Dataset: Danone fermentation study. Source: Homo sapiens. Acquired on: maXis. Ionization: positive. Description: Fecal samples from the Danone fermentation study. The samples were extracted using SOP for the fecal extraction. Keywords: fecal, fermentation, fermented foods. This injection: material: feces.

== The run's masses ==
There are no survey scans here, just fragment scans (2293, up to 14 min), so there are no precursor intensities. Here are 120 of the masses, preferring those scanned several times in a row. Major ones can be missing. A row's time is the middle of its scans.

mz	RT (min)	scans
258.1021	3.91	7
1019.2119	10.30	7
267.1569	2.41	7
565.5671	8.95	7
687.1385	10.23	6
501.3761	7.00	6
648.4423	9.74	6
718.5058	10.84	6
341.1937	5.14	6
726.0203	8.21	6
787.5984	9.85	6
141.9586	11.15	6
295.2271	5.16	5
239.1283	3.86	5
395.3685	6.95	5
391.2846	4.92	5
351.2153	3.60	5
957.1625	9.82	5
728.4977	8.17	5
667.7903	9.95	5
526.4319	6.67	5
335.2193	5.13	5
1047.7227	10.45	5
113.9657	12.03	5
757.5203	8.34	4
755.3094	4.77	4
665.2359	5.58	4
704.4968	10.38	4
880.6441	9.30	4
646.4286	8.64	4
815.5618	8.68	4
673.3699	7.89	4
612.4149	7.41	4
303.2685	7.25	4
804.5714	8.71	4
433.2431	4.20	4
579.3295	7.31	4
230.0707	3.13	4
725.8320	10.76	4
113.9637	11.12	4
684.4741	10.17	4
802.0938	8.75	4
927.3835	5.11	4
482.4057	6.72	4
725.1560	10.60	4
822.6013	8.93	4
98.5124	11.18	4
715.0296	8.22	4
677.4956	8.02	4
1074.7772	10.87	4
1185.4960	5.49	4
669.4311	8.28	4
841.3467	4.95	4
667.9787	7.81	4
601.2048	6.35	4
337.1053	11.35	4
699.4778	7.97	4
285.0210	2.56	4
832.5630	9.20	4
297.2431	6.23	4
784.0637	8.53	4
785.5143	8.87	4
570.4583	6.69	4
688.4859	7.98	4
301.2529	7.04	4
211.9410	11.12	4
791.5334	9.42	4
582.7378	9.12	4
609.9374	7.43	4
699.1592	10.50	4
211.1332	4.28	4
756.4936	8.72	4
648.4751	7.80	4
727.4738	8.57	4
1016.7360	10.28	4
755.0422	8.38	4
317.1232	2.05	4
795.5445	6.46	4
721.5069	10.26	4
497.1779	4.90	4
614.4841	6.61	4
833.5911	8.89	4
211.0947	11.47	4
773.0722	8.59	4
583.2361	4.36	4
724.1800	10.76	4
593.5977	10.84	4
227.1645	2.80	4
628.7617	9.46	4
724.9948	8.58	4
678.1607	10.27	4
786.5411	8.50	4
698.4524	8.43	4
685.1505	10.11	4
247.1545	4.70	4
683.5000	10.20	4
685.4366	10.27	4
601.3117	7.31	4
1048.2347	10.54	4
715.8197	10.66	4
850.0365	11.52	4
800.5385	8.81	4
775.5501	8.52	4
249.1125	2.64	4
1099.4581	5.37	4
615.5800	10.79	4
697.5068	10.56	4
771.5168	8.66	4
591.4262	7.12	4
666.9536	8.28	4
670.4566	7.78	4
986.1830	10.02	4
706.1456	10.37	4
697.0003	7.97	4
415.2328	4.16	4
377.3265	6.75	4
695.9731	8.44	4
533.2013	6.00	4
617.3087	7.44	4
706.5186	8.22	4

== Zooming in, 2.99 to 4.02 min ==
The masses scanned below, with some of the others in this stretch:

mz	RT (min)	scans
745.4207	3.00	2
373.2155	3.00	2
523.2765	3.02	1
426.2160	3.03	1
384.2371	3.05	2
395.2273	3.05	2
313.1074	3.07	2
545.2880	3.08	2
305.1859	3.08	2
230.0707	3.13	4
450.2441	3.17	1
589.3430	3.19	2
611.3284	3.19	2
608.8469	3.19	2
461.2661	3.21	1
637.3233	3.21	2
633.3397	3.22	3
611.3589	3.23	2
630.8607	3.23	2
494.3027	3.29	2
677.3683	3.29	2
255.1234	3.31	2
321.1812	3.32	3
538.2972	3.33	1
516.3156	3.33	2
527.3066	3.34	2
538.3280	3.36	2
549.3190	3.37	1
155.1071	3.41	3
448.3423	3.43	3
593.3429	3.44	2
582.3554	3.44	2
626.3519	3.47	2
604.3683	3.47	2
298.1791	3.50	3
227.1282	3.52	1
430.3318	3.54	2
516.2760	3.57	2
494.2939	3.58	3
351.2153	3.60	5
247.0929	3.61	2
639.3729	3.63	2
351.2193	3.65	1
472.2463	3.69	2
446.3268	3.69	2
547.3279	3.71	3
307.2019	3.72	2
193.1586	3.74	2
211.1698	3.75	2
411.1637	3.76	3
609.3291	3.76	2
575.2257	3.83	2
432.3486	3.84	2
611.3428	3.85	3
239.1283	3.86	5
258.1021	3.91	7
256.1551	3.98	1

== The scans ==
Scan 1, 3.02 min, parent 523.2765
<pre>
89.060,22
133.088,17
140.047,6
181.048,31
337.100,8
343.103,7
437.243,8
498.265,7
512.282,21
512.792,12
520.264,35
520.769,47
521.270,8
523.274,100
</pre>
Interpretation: Fragments with one fitting formula: 89.060 C4H9O2+.

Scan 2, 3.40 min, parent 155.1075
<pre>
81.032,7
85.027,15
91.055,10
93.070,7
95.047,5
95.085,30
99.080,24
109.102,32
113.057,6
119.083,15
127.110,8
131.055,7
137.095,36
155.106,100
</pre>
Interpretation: Mass differences fit CH2O2 to 109.102, C2H4O2 to 95.085. C9H15O2+; most likely C9H14O2 as [M+H]+. No structure assigned. Class: Lactones. A better scan would help confirm this.
Candidates for C9H14O2 [M+H]+, with the chance of each: Octahydrocoumarin, trans-(-)-, O=C1CCC2CCCCC2O1 (27%) | 5-pent-1-enyloxolan-2-one, CCCC=CC1CCC(=O)O1 (15%) | 5-(3-methylbut-1-enyl)oxolan-2-one, CC(C)C=CC1CCC(=O)O1 (4%) | not listed (54%)

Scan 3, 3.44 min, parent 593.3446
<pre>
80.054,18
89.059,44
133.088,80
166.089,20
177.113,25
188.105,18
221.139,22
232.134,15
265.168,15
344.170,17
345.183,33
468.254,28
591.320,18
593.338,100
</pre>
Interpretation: Fragments with one fitting formula: 89.059 C4H9O2+.

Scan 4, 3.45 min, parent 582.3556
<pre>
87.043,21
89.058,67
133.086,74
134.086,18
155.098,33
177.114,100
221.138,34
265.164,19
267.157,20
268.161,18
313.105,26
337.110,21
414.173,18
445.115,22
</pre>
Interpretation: Fragments with one fitting formula: 133.086 C6H13O3+, 87.043 C4H7O2+.

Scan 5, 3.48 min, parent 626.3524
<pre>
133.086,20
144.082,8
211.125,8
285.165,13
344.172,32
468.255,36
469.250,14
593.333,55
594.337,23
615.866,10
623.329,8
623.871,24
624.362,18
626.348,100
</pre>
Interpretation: Fragments with one fitting formula: 133.086 C6H13O3+.

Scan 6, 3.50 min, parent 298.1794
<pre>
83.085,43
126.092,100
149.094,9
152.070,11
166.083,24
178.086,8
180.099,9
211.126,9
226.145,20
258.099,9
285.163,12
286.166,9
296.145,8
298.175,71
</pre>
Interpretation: Fragments with one fitting formula: 126.092 C7H12NO+, 83.085 C6H11+. Tentative formulas, best first: C19H24NO2+, score 0.46.

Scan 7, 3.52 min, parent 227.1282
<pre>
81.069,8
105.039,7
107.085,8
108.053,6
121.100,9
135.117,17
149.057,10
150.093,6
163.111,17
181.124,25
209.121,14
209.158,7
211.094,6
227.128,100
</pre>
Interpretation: Mass differences fit CH2O2 + H2O to 163.111. Assigned ions: 163.111 C11H15O+, 135.117 C10H15+, 121.100 C9H13+. Composition C12H19O4+; not identified further.

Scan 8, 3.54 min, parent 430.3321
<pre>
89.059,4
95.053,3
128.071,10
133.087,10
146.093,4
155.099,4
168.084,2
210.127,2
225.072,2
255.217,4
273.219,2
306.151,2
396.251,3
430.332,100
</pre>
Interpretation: Peaks explained: 210.127 C15H16N+, 128.071 C6H10NO2+. Tentative composition C27H44NO3+.

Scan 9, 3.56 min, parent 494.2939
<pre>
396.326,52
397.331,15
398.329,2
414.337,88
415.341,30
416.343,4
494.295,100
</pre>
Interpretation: Mass differences fit SO3 to 414.337. Peaks explained: 414.337 C27H44NO2+, 396.326 C27H42NO+. C27H44NO5S+; most likely C27H43NO5S as [M+H]+. No structure assigned.

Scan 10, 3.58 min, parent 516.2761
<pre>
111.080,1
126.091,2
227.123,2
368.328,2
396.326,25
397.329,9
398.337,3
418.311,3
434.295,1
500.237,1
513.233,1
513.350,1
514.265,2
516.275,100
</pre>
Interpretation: Appears at about the same time as scan 9, and together they fit one molecule, C27H43NO5S, as [M+H]+ there and [M+Na]+ here. The ion is then C27H43NNaO5S+.

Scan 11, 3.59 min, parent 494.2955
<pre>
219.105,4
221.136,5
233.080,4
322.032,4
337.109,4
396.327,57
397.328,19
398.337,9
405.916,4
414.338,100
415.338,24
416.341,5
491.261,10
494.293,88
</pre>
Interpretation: Mass differences fit SO3 to 414.338. C27H44NO5S+; most likely C27H43NO5S as [M+H]+. No structure assigned.

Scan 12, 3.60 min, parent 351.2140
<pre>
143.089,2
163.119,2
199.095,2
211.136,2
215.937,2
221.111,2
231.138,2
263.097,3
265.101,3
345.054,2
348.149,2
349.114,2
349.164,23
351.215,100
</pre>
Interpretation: Tentative composition C18H32NaO5+. A better scan would help confirm this.

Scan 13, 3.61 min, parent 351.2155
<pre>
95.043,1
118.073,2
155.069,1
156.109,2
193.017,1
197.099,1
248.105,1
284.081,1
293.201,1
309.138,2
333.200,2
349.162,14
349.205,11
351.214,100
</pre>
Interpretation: Tentative composition C18H32NaO5+. A better scan would help confirm this.

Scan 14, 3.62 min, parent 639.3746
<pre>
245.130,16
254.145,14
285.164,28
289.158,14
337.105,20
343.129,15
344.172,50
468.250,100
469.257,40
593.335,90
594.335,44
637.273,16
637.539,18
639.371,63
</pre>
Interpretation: Mass differences fit C2H6O to 593.335. C35H51N4O7+; most likely C35H50N4O7 as [M+H]+. No structure assigned. A better scan would help confirm this.

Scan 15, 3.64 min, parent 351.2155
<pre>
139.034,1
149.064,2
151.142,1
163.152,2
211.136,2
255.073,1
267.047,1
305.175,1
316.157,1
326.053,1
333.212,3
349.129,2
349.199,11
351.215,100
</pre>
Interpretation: Tentative composition C20H31O5+.

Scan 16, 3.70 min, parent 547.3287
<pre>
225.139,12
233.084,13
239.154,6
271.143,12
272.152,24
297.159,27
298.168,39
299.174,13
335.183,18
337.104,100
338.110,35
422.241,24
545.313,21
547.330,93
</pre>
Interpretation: Tentative composition C32H43N4O4+. A better scan would help confirm this.

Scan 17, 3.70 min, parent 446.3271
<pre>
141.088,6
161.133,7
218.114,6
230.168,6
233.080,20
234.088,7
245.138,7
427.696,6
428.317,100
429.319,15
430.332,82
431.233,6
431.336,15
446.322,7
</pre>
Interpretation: Mass differences fit H2O to 428.317. Composition C27H44NO4+; not identified further. A better scan would help confirm this.

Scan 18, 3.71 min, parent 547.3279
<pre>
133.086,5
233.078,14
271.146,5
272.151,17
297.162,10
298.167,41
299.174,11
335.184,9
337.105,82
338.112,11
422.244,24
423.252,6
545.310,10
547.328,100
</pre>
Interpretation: Tentative composition C32H43N4O4+. A better scan would help confirm this.

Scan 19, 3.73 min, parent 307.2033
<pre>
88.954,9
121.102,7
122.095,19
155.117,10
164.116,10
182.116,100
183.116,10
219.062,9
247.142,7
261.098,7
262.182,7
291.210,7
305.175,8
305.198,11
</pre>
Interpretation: Tentative composition C17H27N2O3+. A better scan would help confirm this.

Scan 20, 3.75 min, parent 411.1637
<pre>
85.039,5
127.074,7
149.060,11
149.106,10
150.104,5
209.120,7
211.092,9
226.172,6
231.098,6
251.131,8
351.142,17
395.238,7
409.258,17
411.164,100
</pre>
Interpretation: Mass differences fit C2H4O2 to 351.142. Tentative composition C18H28NaO9+. A better scan would help confirm this.

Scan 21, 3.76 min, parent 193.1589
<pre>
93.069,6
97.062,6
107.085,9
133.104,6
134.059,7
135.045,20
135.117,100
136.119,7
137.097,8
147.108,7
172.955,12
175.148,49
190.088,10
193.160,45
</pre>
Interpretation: Mass differences fit H2O to 175.148. C13H21O+; most likely C13H20O as [M+H]+. No structure assigned. A better scan would help confirm this.
Candidates for C13H20O [M+H]+, with the chance of each: 1-(3-methyl-6-prop-1-en-2-ylcyclohex-2-en-1-yl)propan-2-one, C=C(C)C1CCC(C)=CC1CC(C)=O (8%) | CC(=O)CCC1=C(C)C=CCC1(C)C (7%) | not listed (85%)

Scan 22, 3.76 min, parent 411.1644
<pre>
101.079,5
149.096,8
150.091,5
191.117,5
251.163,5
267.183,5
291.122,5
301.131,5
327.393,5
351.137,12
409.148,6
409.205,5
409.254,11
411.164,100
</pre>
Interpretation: Tentative composition C18H28NaO9+. A better scan would help confirm this.

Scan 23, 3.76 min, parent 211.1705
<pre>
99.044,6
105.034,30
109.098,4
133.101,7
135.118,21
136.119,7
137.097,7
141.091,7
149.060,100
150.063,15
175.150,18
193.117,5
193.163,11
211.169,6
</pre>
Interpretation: Mass differences fit 2 H2O to 175.150. Composition C13H23O2+; not identified further. A better scan would help confirm this. Much of the strong signal is not assigned to this ion.

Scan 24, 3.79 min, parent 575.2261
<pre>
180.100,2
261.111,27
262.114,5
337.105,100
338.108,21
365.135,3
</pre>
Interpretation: Tentative composition C31H36NaO9+.

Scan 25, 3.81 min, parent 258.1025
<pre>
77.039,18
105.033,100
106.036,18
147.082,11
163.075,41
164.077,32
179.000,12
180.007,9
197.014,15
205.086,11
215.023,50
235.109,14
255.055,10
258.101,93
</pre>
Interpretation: Reads as calcium adduct ion (CaC10H20NO4+).

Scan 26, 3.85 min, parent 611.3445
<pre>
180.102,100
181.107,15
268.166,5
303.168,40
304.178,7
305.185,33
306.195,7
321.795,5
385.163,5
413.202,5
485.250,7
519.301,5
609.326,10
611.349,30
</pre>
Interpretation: C33H47N4O7+; most likely C33H46N4O7 as [M+H]+. No structure assigned. A better scan would help confirm this.

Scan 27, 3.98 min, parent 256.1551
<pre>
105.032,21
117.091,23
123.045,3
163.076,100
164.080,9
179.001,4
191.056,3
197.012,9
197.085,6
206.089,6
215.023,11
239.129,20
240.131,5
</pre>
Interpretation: Mass differences fit NH3 to 239.129. Tentative composition C13H22NO4+. This ion alone may not settle the call.

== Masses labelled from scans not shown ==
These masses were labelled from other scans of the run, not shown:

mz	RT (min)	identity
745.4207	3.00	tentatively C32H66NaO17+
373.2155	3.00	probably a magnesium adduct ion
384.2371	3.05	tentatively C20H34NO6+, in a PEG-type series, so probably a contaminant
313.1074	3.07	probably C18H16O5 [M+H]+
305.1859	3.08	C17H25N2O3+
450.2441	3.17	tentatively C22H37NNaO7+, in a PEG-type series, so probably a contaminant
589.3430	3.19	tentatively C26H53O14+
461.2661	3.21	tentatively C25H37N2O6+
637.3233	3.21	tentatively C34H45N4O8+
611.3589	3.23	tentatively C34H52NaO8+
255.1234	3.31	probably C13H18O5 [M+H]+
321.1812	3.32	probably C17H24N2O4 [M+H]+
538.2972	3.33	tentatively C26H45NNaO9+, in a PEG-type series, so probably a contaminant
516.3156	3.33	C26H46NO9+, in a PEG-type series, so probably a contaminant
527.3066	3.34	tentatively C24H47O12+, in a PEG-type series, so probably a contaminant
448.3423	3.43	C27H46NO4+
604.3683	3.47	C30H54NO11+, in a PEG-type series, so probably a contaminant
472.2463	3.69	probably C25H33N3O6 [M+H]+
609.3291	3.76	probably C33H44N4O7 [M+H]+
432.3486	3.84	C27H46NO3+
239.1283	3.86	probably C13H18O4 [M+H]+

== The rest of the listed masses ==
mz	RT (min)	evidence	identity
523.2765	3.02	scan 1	unlabelled
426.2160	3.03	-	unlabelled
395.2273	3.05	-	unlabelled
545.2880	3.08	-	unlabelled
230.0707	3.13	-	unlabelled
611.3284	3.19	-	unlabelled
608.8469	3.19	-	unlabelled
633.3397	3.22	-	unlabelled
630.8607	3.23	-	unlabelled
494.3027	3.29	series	probably a PEG-type polymer or detergent, one of a series with steps of C2H4O
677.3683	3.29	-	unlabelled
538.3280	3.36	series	probably a PEG-type polymer or detergent, one of a series with steps of C2H4O
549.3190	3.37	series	probably a PEG-type polymer or detergent, one of a series with steps of C2H4O
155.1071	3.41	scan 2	probably C9H14O2 [M+H]+
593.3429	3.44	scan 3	unlabelled
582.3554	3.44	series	probably a PEG-type polymer or detergent, one of a series with steps of C2H4O
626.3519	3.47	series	probably a PEG-type polymer or detergent, one of a series with steps of C2H4O
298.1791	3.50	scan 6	unlabelled
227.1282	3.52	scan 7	probably C12H19O4+
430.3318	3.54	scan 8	tentatively C27H44NO3+
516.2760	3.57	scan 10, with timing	probably [M+Na]+ of the molecule that gives 494.2939 (C27H43NO5S)
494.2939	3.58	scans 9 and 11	probably C27H43NO5S [M+H]+
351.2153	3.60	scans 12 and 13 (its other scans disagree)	tentatively C18H32NaO5+
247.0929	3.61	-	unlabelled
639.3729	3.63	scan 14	probably C35H50N4O7 [M+H]+
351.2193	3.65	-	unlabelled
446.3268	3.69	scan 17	probably C27H44NO4+
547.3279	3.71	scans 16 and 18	tentatively C32H43N4O4+
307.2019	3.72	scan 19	tentatively C17H27N2O3+
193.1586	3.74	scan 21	probably C13H20O [M+H]+
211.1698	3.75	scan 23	probably C13H23O2+ (the spectrum may be mixed)
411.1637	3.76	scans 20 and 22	tentatively C18H28NaO9+
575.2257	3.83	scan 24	tentatively C31H36NaO9+
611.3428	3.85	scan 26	probably C33H46N4O7 [M+H]+
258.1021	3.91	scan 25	probably a calcium adduct ion
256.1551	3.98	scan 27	tentatively C13H22NO4+

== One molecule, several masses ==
- At 3.58 min, 2 masses probably come from one molecule, C27H43NO5S: 494.2939 [M+H]+ and 516.2760 [M+Na]+.